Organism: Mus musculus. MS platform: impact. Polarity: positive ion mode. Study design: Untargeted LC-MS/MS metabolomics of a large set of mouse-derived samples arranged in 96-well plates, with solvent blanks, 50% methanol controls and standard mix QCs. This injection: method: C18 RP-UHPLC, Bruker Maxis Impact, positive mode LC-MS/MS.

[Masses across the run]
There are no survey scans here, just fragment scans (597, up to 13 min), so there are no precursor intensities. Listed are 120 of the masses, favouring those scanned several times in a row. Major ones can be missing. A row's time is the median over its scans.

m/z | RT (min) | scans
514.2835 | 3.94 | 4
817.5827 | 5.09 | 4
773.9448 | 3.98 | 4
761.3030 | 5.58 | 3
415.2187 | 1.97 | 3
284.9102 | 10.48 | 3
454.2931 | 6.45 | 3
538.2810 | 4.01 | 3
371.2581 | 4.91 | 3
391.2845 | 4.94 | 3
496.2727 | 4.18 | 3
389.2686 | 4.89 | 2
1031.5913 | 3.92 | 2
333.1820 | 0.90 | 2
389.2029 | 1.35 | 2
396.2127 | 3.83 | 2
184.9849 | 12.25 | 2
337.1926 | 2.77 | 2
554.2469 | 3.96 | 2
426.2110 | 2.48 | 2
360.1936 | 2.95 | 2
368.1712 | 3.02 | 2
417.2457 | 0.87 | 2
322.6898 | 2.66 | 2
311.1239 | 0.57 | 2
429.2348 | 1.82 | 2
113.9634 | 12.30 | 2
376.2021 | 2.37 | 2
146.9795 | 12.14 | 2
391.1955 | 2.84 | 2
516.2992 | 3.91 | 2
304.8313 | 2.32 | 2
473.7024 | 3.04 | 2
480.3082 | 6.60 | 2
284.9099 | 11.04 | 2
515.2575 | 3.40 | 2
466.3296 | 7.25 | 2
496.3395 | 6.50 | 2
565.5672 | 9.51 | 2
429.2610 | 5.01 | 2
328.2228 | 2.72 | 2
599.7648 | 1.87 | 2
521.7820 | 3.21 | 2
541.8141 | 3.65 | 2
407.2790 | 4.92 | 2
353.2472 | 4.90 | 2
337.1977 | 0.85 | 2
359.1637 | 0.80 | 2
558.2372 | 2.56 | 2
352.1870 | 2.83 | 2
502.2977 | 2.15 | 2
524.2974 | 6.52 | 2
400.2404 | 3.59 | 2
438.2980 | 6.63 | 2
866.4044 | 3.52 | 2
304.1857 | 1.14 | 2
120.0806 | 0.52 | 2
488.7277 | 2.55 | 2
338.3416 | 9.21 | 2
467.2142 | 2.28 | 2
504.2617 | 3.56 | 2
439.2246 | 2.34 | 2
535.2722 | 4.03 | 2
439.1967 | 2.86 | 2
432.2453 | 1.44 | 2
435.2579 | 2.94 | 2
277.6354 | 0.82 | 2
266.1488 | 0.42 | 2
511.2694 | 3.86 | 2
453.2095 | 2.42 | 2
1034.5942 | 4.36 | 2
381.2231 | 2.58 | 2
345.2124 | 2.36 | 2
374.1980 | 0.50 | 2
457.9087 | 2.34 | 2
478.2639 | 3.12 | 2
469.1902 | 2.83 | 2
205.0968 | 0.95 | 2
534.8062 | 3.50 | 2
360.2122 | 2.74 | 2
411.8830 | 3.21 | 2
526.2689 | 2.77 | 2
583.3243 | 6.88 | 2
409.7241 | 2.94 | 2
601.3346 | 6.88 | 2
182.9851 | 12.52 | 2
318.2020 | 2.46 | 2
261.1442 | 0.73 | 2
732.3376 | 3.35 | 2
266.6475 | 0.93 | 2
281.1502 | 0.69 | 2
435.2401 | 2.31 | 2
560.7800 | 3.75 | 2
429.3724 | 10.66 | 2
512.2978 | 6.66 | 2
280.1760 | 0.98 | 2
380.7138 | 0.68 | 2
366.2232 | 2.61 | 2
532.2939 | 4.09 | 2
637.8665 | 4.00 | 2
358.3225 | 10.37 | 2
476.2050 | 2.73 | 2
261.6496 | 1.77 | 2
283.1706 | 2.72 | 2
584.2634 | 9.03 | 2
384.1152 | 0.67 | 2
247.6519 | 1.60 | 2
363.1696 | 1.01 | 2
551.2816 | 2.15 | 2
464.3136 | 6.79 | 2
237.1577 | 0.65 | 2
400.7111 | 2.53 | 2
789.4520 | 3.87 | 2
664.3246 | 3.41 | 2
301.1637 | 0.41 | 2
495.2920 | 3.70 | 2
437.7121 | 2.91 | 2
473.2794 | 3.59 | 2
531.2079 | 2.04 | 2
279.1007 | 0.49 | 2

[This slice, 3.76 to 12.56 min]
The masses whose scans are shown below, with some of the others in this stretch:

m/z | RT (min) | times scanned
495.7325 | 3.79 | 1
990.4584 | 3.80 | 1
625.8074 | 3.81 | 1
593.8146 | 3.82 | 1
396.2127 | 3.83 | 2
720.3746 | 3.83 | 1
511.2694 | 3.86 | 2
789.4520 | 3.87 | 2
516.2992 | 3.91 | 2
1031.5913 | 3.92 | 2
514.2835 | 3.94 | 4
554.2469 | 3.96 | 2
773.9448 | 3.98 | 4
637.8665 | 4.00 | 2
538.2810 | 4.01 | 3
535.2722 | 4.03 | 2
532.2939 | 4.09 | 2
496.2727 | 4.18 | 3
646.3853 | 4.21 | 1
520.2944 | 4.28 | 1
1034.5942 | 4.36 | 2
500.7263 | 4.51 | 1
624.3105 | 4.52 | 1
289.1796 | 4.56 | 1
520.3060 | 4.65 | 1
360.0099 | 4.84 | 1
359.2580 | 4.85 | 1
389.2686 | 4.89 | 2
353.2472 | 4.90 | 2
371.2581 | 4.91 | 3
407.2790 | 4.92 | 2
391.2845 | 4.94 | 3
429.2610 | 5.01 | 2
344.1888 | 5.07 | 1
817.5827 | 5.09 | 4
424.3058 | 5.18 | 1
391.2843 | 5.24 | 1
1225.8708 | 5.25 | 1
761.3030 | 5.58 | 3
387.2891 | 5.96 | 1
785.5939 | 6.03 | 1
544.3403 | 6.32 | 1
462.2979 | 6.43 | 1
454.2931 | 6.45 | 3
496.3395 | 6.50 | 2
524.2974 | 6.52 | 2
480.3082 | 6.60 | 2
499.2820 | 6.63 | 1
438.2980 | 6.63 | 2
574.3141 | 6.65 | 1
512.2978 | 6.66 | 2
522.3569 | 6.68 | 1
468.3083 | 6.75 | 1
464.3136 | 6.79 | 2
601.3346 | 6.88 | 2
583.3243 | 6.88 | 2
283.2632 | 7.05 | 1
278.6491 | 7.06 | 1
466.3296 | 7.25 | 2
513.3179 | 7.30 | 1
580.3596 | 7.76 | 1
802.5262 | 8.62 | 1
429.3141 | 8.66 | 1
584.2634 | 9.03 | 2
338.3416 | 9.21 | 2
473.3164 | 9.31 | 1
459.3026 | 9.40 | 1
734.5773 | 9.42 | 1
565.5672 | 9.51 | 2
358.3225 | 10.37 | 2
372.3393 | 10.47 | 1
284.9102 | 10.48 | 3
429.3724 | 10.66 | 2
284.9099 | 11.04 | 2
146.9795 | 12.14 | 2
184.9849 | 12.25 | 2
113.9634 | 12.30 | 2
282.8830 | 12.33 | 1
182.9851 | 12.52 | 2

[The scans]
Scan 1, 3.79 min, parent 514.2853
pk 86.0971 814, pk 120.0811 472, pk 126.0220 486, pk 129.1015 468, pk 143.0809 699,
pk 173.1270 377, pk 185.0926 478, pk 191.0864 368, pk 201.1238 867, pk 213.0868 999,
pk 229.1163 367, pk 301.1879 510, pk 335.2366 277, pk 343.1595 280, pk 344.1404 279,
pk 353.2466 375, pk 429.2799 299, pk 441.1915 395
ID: Tentative composition C26H44NO7S+. A better scan would help confirm this.

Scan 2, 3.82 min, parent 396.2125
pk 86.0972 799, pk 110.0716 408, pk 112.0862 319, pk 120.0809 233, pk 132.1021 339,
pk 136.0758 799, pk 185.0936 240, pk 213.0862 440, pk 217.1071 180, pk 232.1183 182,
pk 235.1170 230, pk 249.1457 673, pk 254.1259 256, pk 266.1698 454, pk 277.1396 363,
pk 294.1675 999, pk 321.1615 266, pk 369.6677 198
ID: Tentative composition C19H30N3O6+. Estimated probability 0.67.
Peak assignments: 277.1396: C11H21N2O6+ (C8H9N lost); 266.1698: C10H24N3O5+ (C9H6O lost); 254.1259: C12H18N2O4+•; 249.1457: C13H19N3O2+•; 235.1170: C10H19O6+ (C9H11N3 lost); 232.1183: C10H18NO5+ (C9H12N2O lost); 217.1071: C10H17O5+ (C9H13N3O lost); 213.0862: C9H13N2O4+ (C10H17NO2 lost); 185.0936: C11H11N3+•; 136.0758: C8H10NO+; 132.1021: C6H14NO2+; 112.0862: C5H10N3+; 110.0716: C5H8N3+; 86.0972: C5H12N+

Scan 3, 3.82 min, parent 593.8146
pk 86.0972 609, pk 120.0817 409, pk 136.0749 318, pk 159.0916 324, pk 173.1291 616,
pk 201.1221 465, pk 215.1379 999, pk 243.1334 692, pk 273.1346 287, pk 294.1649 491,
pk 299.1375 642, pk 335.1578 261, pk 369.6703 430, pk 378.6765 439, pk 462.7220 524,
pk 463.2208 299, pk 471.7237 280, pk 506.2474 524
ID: Fragments with one fitting formula: 159.0916 C10H11N2+. Often a marker: 159.0916 (tryptophan immonium); isomers are possible. No formula scored well. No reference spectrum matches.

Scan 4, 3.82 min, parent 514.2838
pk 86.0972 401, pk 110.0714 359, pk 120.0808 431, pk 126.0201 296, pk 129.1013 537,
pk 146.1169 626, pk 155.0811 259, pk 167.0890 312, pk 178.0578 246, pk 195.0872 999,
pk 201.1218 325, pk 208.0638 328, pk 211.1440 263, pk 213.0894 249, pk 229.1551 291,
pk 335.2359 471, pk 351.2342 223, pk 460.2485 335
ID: Ion C26H44NO7S+, likely [M+H]+ of C26H43NO7S; structure open. A better scan would help confirm this. Estimated probability 0.76.
Peak assignments: 351.2342: C21H35O2S+ (C5H9NO5 lost); 335.2359: C24H31O+; 208.0638: C7H14NO4S+; 167.0890: C10H15S+; 146.1169: C7H16NO2+; 86.0972: C5H12N+
Ranked candidates for C26H43NO7S [M+H]+: 6% CC(CCC(=O)NCCS(=O)(=O)O)C1CCC2C3C(OO)C=C4CC(O)CCC4(C)C3CCC12C (in silico); 5% CC(CCC(=O)NCCS(=O)(=O)O)C1CCC2C3C(O)C(=O)C4CC(O)CCC4(C)C3CCC12C (in silico); 3% 7-oxo-taurodeoxycholate, CC(CCC(=O)NCCS(=O)(=O)O)C1CCC2C3C(=O)CC4CC(O)CCC4(C)C3CC(O)C12C; 86% not listed

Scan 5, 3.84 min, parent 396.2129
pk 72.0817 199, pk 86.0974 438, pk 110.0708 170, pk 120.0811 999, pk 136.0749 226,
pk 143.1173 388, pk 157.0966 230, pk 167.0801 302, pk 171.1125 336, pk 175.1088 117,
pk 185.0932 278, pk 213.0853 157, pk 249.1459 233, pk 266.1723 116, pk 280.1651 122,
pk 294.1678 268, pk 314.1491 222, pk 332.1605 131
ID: Tentative composition C19H30N3O6+. Estimated probability 0.65.
Peak assignments: 332.1605: C17H22N3O4+; 314.1491: C17H20N3O3+; 280.1651: C14H22N3O3+ (C5H8O3 lost); 249.1459: C13H19N3O2+•; 171.1125: C8H15N2O2+; 157.0966: C7H13N2O2+; 143.1173: C7H15N2O+; 136.0749: C8H10NO+; 110.0708: C5H8N3+

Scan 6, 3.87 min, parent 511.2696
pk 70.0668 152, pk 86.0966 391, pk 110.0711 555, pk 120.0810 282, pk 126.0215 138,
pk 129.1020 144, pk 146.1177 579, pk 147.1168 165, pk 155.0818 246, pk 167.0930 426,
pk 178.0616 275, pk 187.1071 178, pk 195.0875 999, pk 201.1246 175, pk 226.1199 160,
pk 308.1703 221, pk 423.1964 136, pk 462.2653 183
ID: Fragments with one fitting formula: 147.1168 C11H15+, 146.1177 C7H16NO2+, 110.0711 C5H8N3+, 86.0966 C5H12N+. Often a marker: 110.0711 (histidine immonium), 86.0966 (leucine or isoleucine immonium); isomers are possible. No formula scored well. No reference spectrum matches.

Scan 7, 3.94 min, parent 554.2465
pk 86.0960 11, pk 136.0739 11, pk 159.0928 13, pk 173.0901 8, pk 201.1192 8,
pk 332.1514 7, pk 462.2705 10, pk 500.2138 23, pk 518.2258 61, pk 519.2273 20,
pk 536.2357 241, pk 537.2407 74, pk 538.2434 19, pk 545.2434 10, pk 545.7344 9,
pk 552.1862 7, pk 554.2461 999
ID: Precursor loses H2O to 536.2357, 2 H2O to 518.2258. No formula scored well. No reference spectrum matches.

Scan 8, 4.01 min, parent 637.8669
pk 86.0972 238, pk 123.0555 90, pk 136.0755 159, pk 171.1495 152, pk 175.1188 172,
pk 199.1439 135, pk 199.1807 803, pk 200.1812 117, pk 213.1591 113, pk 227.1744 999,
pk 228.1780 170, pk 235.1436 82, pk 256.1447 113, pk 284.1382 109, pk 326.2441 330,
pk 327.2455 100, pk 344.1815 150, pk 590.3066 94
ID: Fragments with one fitting formula: 171.1495 C9H19N2O+, 136.0755 C8H10NO+, 123.0555 C6H7N2O+. Often a marker: 136.0755 (tyrosine immonium); isomers are possible. No formula scored well. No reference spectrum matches.

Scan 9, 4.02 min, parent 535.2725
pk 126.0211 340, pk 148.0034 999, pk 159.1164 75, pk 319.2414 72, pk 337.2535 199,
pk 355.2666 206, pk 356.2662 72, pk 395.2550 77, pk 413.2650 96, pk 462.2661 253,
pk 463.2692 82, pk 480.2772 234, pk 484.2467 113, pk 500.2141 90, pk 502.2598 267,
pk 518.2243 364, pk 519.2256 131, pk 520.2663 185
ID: Fragments with one fitting formula: 159.1164 C12H15+. No formula scored well. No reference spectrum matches.

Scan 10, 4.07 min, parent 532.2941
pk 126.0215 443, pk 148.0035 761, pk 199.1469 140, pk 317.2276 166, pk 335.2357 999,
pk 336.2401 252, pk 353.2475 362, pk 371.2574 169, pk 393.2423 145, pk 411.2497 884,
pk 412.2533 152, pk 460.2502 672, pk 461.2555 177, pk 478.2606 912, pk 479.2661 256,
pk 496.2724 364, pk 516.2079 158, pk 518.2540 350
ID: Tentative composition C26H46NO8S+. Estimated probability 0.57.
Peak assignments: 496.2724: C26H42NO6S+ (2 H2O lost); 478.2606: C26H40NO5S+ (3 H2O lost); 460.2502: C26H38NO4S+; 371.2574: C24H35O3+; 353.2475: C24H33O2+; 335.2357: C24H31O+; 317.2276: C21H33S+; 199.1469: C15H19+; 126.0215: C2H8NO3S+

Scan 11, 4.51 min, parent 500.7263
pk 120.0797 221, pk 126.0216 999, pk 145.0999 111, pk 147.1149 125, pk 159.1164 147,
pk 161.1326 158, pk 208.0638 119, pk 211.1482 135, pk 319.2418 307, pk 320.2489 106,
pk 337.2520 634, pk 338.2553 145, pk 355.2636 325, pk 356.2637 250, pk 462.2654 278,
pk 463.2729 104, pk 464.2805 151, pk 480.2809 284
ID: Fragments with one fitting formula: 161.1326 C12H17+, 159.1164 C12H15+. No formula scored well. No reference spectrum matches.

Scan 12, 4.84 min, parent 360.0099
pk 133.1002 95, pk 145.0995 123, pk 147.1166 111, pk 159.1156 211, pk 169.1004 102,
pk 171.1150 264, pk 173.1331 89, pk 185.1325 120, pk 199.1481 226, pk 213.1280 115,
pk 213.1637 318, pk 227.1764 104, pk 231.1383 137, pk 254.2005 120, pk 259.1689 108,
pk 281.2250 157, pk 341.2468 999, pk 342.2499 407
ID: Fragments with one fitting formula: 147.1166 C11H15+, 133.1002 C10H13+. No formula scored well. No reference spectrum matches.

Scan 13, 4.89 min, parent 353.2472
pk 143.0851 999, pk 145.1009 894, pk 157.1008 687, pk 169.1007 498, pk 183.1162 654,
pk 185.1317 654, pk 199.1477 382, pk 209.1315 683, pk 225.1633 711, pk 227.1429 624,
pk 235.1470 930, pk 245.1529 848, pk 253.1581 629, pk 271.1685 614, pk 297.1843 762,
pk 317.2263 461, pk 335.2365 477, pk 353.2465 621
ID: Composition C24H33O2+; not identified further. Estimated probability 1.00. Likely class: Steroids and steroid derivatives. May be an in-source fragment.
Peak assignments: 353.2465: C24H33O2+ (precursor); 335.2365: C24H31O+ (H2O lost); 317.2263: C24H29+ (2 H2O lost); 297.1843: C20H25O2+ (C4H8 lost); 271.1685: C18H23O2+ (C6H10 lost); 253.1581: C18H21O+ (C6H12O lost); 245.1529: C16H21O2+ (C8H12 lost); 235.1470: C18H19+ (C6H14O2 lost); 227.1429: C16H19O+ (C8H14O lost); 225.1633: C17H21+ (C7H12O2 lost); 209.1315: C16H17+ (C8H16O2 lost); 199.1477: C15H19+ (C9H14O2 lost); 185.1317: C14H17+ (C10H16O2 lost); 183.1162: C14H15+ (C10H18O2 lost); 169.1007: C13H13+ (C11H20O2 lost); 157.1008: C12H13+ (C12H20O2 lost); 145.1009: C11H13+; 143.0851: C11H11+

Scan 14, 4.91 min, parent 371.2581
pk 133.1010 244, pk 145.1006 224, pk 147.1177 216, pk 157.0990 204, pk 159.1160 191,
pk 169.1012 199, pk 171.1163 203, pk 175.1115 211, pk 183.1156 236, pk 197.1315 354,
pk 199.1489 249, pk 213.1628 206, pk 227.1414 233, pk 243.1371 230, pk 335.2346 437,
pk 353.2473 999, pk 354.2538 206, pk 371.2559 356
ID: Composition C24H35O3+; not identified further. Estimated probability 1.00. Likely class: Steroids and steroid derivatives. May be an in-source fragment.
Peak assignments: 371.2559: C24H35O3+ (precursor); 354.2538: C24H34O2+•; 353.2473: C24H33O2+ (H2O lost); 243.1371: C16H19O2+ (C8H16O lost); 213.1628: C16H21+ (C8H14O3 lost); 197.1315: C15H17+ (C9H18O3 lost); 183.1156: C14H15+ (C10H20O3 lost); 175.1115: C12H15O+ (C12H20O2 lost); 171.1163: C13H15+; 169.1012: C13H13+; 159.1160: C12H15+; 145.1006: C11H13+; 133.1010: C10H13+

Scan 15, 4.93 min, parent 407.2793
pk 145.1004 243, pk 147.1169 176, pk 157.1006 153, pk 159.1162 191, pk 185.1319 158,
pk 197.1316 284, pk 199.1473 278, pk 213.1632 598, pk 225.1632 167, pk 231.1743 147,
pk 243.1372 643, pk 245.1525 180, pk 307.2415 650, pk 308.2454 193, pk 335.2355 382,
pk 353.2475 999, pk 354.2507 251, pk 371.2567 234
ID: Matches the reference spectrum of 3-alpha-7-beta-12-keto. Formula C24H38O5, ion [M+H]+, structure CC(CCC(=O)O)C1CCC2C3C(O)CC4CC(O)CCC4(C)C3CC(=O)C12C. Belongs to Lipids and lipid-like molecules / Steroids and steroid derivatives.
Peak assignments: 353.2475: C24H33O2+ (3 H2O lost); 307.2415: C23H31+; 245.1525: C16H21O2+ (C8H18O3 lost); 231.1743: C16H23O+ (C8H16O4 lost); 213.1632: C16H21+ (C8H18O5 lost); 199.1473: C15H19+; 197.1316: C15H17+; 185.1319: C14H17+; 159.1162: C12H15+; 157.1006: C12H13+; 147.1169: C11H15+; 145.1004: C11H13+

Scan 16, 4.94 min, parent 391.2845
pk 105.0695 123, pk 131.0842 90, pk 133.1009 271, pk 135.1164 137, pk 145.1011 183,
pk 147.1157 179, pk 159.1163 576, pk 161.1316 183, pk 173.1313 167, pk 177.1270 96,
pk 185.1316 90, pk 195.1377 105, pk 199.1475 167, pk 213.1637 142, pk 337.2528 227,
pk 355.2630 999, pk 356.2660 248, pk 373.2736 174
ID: Composition C24H39O4+; not identified further. Estimated probability 1.00. Likely class: Steroids and steroid derivatives.
Peak assignments: 373.2736: C24H37O3+ (H2O lost); 355.2630: C24H35O2+ (2 H2O lost); 337.2528: C24H33O+ (3 H2O lost); 213.1637: C16H21+ (C8H18O4 lost); 199.1475: C15H19+ (C9H20O4 lost); 195.1377: C12H19O2+ (C12H20O2 lost); 185.1316: C14H17+; 177.1270: C12H17O+; 173.1313: C13H17+; 161.1316: C12H17+; 159.1163: C12H15+; 147.1157: C11H15+; 145.1011: C11H13+; 135.1164: C10H15+; 133.1009: C10H13+; 105.0695: C8H9+

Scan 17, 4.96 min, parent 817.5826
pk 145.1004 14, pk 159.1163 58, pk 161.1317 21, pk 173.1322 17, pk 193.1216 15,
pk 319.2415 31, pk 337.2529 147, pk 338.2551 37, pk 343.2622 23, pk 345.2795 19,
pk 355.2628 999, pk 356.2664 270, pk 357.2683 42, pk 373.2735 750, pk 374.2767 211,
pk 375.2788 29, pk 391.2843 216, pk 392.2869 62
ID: Composition C48H81O10+; not identified further. Estimated probability 1.00.
Peak assignments: 391.2843: C24H39O4+; 373.2735: C24H37O3+; 355.2628: C24H35O2+; 337.2529: C24H33O+; 159.1163: C12H15+

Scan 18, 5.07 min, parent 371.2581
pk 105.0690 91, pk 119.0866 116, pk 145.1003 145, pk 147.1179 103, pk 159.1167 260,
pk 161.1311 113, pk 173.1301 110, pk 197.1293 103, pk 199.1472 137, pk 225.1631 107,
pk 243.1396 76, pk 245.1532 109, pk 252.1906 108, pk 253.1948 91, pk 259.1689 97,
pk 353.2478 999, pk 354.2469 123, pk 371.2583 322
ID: Elutes with scan 15, and together they fit one molecule, C24H38O5, as [M+H]+ there and [M+H-2H2O]+ here. That would make the ion C24H35O3+.
Peak assignments: 371.2583: C24H35O3+ (precursor); 353.2478: C24H33O2+ (H2O lost); 259.1689: C17H23O2+ (C7H12O lost); 253.1948: C19H25+ (C5H10O3 lost); 245.1532: C16H21O2+ (C8H14O lost); 225.1631: C17H21+ (C7H14O3 lost); 199.1472: C15H19+ (C9H16O3 lost); 159.1167: C12H15+; 145.1003: C11H13+; 105.0690: C8H9+

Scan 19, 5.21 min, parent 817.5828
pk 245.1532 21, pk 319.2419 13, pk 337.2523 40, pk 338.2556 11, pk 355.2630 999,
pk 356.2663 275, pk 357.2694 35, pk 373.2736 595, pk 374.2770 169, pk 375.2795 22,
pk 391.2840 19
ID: Composition C48H81O10+; not identified further. Estimated probability 1.00. Likely class: Steroids and steroid derivatives.
Peak assignments: 373.2736: C24H37O3+; 355.2630: C24H35O2+

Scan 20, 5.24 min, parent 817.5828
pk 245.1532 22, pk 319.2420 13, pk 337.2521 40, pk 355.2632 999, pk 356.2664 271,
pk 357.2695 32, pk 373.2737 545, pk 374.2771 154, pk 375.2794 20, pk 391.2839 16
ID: Composition C48H81O10+; not identified further. Estimated probability 1.00. Likely class: Steroids and steroid derivatives.
Peak assignments: 373.2737: C24H37O3+; 355.2632: C24H35O2+; 337.2521: C24H33O+

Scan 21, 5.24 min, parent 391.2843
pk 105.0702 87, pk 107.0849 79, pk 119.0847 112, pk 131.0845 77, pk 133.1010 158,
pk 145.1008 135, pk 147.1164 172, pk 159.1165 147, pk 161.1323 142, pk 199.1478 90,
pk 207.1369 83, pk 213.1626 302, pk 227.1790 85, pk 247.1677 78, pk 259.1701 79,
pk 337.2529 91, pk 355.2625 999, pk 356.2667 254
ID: Level 2: cholic acid | C24H40O5 | [M+H-H2O]+ | CC(CCC(=O)O)C1CCC2C3C(O)CC4CC(O)CCC4(C)C3CC(O)C12C Could also be CC(CCC(=O)O)C1CCC2(O)C3C(O)CC4CC(O)CCC4(C)C3CCC12C. Belongs to Lipids and lipid-like molecules / Steroids and steroid derivatives.
Peak assignments: 355.2625: C24H35O2+ (2 H2O lost); 337.2529: C24H33O+ (3 H2O lost); 247.1677: C16H23O2+ (C8H16O2 lost); 227.1790: C17H23+ (C7H16O4 lost); 213.1626: C16H21+ (C8H18O4 lost); 207.1369: C13H19O2+ (C11H20O2 lost); 199.1478: C15H19+ (C9H20O4 lost); 161.1323: C12H17+; 159.1165: C12H15+; 147.1164: C11H15+; 145.1008: C11H13+; 133.1010: C10H13+; 131.0845: C10H11+; 119.0847: C9H11+; 107.0849: C8H11+; 105.0702: C8H9+

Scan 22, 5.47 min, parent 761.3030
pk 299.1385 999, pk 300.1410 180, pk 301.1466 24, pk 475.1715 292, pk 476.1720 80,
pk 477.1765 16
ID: Tentatively Bilirubin glucuronide, C=CC1=C(C)C(=Cc2[nH]c(Cc3[nH]c(C=C4NC(=O)C(C)=C4C=C)c(C)c3CCC(=O)O)c(CCC(=O)OC3OC(C(=O)O)C(O)C(O)C3O)c2C)NC1=O or a related isomer (C39H44N4O12, [M+H]+). Estimated probability 0.53. Likely class: Tetrapyrroles and derivatives.
Peak assignments: 475.1715: C23H27N2O9+; 299.1385: C17H19N2O3+
Ranked candidates for C39H44N4O12 [M+H]+: 23% Bilirubin glucuronide, C=CC1=C(C)C(=Cc2[nH]c(Cc3[nH]c(C=C4NC(=O)C(C)=C4C=C)c(C)c3CCC(=O)O)c(CCC(=O)OC3OC(C(=O)O)C(O)C(O)C3O)c2C)NC1=O; 21% mono(glucosyluronic acid)bilirubin, C=CC1=C(C)C(=Cc2[nH]c(Cc3[nH]c(C=C4NC(=O)C(C)=C4C=C)c(C)c3CCC(=O)OC3OC(C(=O)O)C(O)C(O)C3O)c(CCC(=O)O)c2C)NC1=O; 3% C=CC1=C(C)C(=Cc2[nH]c(Cc3[nH]c(C=C4NC(=O)C(C)=C4C=C)c(C)c3CCC(=O)O)c(CCC(=O)OC3C(O)C(O)OC(C(=O)O)C3O)c2C)NC1=O; 3% C=CC1=C(C)C(=Cc2[nH]c(Cc3[nH]c(C=C4NC(=O)C(C)=C4C=C)c(C)c3CCC(=O)O)c(CCC(=O)OC3C(O)OC(C(=O)O)C(O)C3O)c2C)NC1=O; 50% not listed

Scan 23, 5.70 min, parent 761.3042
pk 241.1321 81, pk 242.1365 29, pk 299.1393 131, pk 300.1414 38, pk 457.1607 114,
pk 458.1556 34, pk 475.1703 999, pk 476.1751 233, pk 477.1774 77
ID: Ion C39H45N4O12+, likely [M+H]+ of C39H44N4O12; structure open. Estimated probability 0.89. Likely class: Tetrapyrroles and derivatives.
Peak assignments: 475.1703: C23H27N2O9+; 457.1607: C23H25N2O8+; 299.1393: C17H19N2O3+; 241.1321: C15H17N2O+
Ranked candidates for C39H44N4O12 [M+H]+: 22% Bilirubin glucuronide, C=CC1=C(C)C(=Cc2[nH]c(Cc3[nH]c(C=C4NC(=O)C(C)=C4C=C)c(C)c3CCC(=O)O)c(CCC(=O)OC3OC(C(=O)O)C(O)C(O)C3O)c2C)NC1=O; 13% mono(glucosyluronic acid)bilirubin, C=CC1=C(C)C(=Cc2[nH]c(Cc3[nH]c(C=C4NC(=O)C(C)=C4C=C)c(C)c3CCC(=O)OC3OC(C(=O)O)C(O)C(O)C3O)c(CCC(=O)O)c2C)NC1=O; 12% C=CC1=C(C)C(=Cc2[nH]c(Cc3[nH]c(C=C4NC(=O)C(C)=C4C=C)c(C)c3CCC(=O)O)c(CCC(=O)OC3C(O)OC(C(=O)O)C(O)C3O)c2C)NC1=O; 4% C=CC1=C(C)C(=Cc2[nH]c(Cc3[nH]c(C=C4NC(=O)C(C)=C4C=C)c(C)c3CCC(=O)OC3C(O)C(O)OC(C(=O)O)C3O)c(CCC(=O)O)c2C)NC1=O; 3% C=CC1=C(C)C(=Cc2[nH]c(Cc3[nH]c(C=C4NC(=O)C(C)=C4C=C)c(C)c3CCC(=O)O)c(CCC(=O)OC3C(O)C(O)OC(C(=O)O)C3O)c2C)NC1=O; 46% not listed

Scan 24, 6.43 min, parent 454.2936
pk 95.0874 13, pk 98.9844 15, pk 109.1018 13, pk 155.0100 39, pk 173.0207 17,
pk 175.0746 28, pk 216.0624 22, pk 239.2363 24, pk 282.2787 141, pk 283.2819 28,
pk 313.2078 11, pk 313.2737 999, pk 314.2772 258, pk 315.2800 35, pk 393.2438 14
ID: lysophosphatidylethanolamine; LPE 16:0; C21H44NO7P; [M+H]+.
Peak assignments: 313.2737: C19H37O3+ (C2H8NO4P lost); 282.2787: C18H36NO+ (C3H9O6P lost)

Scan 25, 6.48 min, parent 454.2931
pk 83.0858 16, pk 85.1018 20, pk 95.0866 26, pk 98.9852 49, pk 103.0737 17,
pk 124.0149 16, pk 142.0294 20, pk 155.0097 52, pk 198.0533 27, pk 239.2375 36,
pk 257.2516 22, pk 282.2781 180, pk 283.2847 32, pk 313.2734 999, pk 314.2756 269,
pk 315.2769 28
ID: Level 3: LPE 16:0 | C21H44NO7P | [M+H]+. The spectrum gives chain length, not branching or attachment site.
Peak assignments: 313.2734: C19H37O3+ (C2H8NO4P lost); 282.2781: C18H36NO+ (C3H9O6P lost); 155.0097: C3H8O5P+

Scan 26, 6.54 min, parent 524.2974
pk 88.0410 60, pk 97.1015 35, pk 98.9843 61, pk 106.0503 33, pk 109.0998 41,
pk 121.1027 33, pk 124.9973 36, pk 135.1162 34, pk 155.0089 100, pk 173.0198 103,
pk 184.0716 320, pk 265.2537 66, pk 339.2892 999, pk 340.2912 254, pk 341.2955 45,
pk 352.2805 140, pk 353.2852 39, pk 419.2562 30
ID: Composition C24H47NO9P+; not identified further. Estimated probability 0.97. Likely class: Glycerophospholipids. A better scan would help confirm this.
Peak assignments: 339.2892: C21H39O3+ (C3H8NO6P lost); 173.0198: C3H10O6P+; 98.9843: H4O4P+

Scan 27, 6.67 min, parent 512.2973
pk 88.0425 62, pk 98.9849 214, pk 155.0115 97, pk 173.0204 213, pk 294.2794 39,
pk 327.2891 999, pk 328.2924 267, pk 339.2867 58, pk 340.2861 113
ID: Composition C23H47NO9P+; not identified further. A better scan would help confirm this. Estimated probability 0.90.
Peak assignments: 327.2891: C20H39O3+ (C3H8NO6P lost); 173.0204: C3H10O6P+; 98.9849: H4O4P+

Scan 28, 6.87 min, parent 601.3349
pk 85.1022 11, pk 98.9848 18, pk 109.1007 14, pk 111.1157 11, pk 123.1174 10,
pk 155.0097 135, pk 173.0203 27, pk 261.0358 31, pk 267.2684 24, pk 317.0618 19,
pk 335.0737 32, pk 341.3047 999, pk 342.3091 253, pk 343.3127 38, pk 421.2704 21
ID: Likely the lipid LPI 18:0 (C27H53O12P, [M+H]+). Estimated probability 0.78.
Peak assignments: 341.3047: C21H41O3+; 155.0097: C3H8O5P+

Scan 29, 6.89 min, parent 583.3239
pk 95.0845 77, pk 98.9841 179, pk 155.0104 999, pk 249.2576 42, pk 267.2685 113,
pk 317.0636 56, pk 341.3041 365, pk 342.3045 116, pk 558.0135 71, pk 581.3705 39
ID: Comes out with scan 28, and together they fit one molecule, C27H53O12P, as [M+H]+ there and [M+H-H2O]+ here. Likely the lipid LPI 18:0 (C27H53O12P, [M+H-H2O]+). Estimated probability 0.77.
Peak assignments: 341.3041: C21H41O3+; 267.2685: C18H35O+; 249.2576: C18H33+; 155.0104: C3H8O5P+; 98.9841: H4O4P+; 95.0845: C7H11+

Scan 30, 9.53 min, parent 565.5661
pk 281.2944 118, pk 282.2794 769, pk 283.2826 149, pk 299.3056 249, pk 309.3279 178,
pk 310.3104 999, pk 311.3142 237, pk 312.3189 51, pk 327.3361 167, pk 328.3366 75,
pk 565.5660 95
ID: Likely N-[2-(hexadecanoylamino)ethyl]octadecanamide, CCCCCCCCCCCCCCCCCC(=O)NCCNC(=O)CCCCCCCCCCCCCCC or a close isomer (C36H72N2O2, [M+H]+). Estimated probability 0.73. Likely class: Fatty Acyls.
Peak assignments: 565.5660: C36H73N2O2+ (precursor); 327.3361: C20H43N2O+; 310.3104: C20H40NO+; 299.3056: C18H39N2O+; 282.2794: C18H36NO+; 281.2944: C18H37N2+

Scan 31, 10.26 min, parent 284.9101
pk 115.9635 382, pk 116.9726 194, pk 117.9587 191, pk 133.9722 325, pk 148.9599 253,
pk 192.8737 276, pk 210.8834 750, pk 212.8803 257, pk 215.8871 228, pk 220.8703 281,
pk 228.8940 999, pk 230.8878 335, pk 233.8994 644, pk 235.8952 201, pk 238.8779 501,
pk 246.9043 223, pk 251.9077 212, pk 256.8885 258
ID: Reads as inorganic or metal-containing ion. Estimated probability 0.80.

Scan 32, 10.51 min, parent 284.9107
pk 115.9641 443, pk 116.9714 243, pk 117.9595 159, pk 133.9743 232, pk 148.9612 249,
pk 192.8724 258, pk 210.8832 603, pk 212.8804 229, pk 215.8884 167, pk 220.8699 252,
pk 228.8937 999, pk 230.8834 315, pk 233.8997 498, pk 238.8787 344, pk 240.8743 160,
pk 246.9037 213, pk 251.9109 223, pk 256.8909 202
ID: Reads as inorganic or metal-containing ion. Estimated probability 0.80.

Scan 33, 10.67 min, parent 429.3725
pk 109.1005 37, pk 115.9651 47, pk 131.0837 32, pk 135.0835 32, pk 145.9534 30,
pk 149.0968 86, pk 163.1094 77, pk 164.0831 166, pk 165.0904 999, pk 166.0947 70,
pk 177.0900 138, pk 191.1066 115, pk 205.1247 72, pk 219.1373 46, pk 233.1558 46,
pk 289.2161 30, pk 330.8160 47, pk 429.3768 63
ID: Ion C29H49O2+, likely [M+H]+ of C29H48O2; structure open. Estimated probability 0.72. Likely class: Prenol lipids.
Peak assignments: 429.3768: C29H49O2+ (precursor); 219.1373: C14H19O2+; 191.1066: C12H15O2+; 177.0900: C11H13O2+; 165.0904: C10H13O2+; 164.0831: C10H12O2+•

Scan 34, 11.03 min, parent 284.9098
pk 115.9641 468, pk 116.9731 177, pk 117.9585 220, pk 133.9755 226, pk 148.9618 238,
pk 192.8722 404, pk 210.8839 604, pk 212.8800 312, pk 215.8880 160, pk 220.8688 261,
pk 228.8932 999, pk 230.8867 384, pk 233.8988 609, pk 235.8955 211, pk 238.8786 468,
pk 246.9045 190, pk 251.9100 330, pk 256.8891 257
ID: Reads as inorganic or metal-containing ion. Estimated probability 0.80.

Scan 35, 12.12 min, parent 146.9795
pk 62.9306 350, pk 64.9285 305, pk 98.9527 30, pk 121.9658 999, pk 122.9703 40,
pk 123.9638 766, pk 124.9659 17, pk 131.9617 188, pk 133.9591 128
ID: Reads as inorganic or metal-containing ion. Estimated probability 0.80.

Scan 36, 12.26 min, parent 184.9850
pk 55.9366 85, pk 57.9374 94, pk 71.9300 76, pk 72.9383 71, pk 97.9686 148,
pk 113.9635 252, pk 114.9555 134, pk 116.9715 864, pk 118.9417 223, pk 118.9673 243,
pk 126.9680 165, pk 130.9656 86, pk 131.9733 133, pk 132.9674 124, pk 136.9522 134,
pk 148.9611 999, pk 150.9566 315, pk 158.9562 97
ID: Reads as inorganic or metal-containing ion. Estimated probability 0.80.

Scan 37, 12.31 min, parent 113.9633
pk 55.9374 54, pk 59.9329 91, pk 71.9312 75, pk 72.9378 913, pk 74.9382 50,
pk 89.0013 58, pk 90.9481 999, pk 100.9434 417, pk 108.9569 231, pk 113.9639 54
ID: Reads as inorganic or metal-containing ion. Estimated probability 0.80.

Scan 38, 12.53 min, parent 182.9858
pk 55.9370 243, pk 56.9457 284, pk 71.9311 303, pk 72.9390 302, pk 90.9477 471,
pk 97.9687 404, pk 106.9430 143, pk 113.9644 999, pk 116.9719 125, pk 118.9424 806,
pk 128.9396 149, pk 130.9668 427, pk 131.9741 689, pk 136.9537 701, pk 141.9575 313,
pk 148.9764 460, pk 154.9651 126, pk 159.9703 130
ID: Reads as inorganic or metal-containing ion. Estimated probability 0.80.

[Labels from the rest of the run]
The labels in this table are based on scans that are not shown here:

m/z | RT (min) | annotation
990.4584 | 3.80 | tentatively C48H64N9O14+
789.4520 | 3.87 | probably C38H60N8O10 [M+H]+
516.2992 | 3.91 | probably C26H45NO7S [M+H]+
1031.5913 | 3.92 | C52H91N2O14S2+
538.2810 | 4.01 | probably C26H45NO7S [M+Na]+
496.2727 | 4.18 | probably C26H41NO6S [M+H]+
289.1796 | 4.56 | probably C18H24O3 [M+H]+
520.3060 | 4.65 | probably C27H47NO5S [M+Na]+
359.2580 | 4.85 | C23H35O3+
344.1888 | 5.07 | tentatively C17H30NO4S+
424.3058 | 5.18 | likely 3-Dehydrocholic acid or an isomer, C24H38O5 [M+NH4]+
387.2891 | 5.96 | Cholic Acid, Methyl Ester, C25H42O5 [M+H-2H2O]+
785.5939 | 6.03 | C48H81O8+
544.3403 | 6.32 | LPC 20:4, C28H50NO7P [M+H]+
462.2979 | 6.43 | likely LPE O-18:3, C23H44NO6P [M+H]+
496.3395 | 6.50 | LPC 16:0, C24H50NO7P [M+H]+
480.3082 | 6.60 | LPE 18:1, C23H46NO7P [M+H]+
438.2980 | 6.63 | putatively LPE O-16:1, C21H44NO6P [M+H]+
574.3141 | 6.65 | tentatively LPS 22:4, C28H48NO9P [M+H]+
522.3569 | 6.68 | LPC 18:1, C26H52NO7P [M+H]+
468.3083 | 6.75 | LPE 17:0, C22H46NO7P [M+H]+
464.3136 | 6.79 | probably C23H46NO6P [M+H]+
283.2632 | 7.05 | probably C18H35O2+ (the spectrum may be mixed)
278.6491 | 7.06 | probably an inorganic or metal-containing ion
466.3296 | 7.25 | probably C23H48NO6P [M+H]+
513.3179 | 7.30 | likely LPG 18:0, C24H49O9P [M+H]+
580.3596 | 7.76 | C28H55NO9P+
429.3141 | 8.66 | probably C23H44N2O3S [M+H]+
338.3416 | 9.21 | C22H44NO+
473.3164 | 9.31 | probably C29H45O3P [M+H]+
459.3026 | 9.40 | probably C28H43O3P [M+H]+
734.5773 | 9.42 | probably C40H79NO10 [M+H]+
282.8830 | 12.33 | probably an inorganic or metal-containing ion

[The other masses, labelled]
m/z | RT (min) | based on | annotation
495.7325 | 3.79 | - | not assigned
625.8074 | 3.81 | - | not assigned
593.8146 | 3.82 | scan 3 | not assigned
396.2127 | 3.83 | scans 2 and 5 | tentatively C19H30N3O6+
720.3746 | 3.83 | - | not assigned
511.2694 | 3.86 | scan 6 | not assigned
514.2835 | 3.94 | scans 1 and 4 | probably C26H43NO7S [M+H]+
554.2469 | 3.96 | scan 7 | not assigned
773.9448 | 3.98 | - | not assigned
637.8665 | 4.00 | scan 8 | not assigned
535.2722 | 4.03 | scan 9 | not assigned
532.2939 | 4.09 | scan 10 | tentatively C26H46NO8S+
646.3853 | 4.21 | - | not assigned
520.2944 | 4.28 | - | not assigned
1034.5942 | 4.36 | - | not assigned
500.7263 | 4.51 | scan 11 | not assigned
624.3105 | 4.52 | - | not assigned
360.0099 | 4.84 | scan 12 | not assigned
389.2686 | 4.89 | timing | probably [M+H-H2O]+ of the molecule that gives 407.2790 (putatively 3-alpha-7-beta-12-keto)
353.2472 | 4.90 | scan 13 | C24H33O2+
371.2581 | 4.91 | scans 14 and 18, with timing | probably [M+H-2H2O]+ of the molecule that gives 407.2790 (putatively 3-alpha-7-beta-12-keto)
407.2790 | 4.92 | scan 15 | putatively 3-alpha-7-beta-12-keto, C24H38O5 [M+H]+
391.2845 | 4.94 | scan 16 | C24H39O4+
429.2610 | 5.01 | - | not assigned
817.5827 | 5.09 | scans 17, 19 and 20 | C48H81O10+
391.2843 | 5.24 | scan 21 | putatively cholic acid or an isomer, C24H40O5 [M+H-H2O]+
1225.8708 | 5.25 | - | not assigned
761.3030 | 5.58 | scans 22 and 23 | tentatively Bilirubin glucuronide or an isomer, C39H44N4O12 [M+H]+
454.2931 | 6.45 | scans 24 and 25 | LPE 16:0, C21H44NO7P [M+H]+
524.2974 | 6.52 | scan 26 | probably C24H47NO9P+
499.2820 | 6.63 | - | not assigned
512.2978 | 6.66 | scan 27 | probably C23H47NO9P+
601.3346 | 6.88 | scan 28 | likely LPI 18:0, C27H53O12P [M+H]+
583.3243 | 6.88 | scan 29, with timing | probably [M+H-H2O]+ of the molecule that gives 601.3346 (likely LPI 18:0)
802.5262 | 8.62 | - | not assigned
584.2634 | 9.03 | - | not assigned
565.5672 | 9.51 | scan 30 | likely N-[2-(hexadecanoylamino)ethyl]octadecanamide or an isomer, C36H72N2O2 [M+H]+, usually a lab contaminant
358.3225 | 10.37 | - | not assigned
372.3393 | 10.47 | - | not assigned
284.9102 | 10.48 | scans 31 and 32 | probably an inorganic or metal-containing ion
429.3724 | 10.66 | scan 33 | probably C29H48O2 [M+H]+
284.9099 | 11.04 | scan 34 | probably an inorganic or metal-containing ion
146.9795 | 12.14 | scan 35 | probably an inorganic or metal-containing ion
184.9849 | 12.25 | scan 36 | probably an inorganic or metal-containing ion
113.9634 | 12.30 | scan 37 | probably an inorganic or metal-containing ion
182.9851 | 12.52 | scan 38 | probably an inorganic or metal-containing ion

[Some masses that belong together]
- At 4.92 min, 3 masses probably come from one molecule, putatively 3-alpha-7-beta-12-keto (C24H38O5): 407.2790 [M+H]+, 389.2686 [M+H-H2O]+ and 371.2581 [M+H-2H2O]+.
- At 6.88 min, 2 masses probably come from one molecule, likely LPI 18:0 (C27H53O12P): 601.3346 [M+H]+ and 583.3243 [M+H-H2O]+.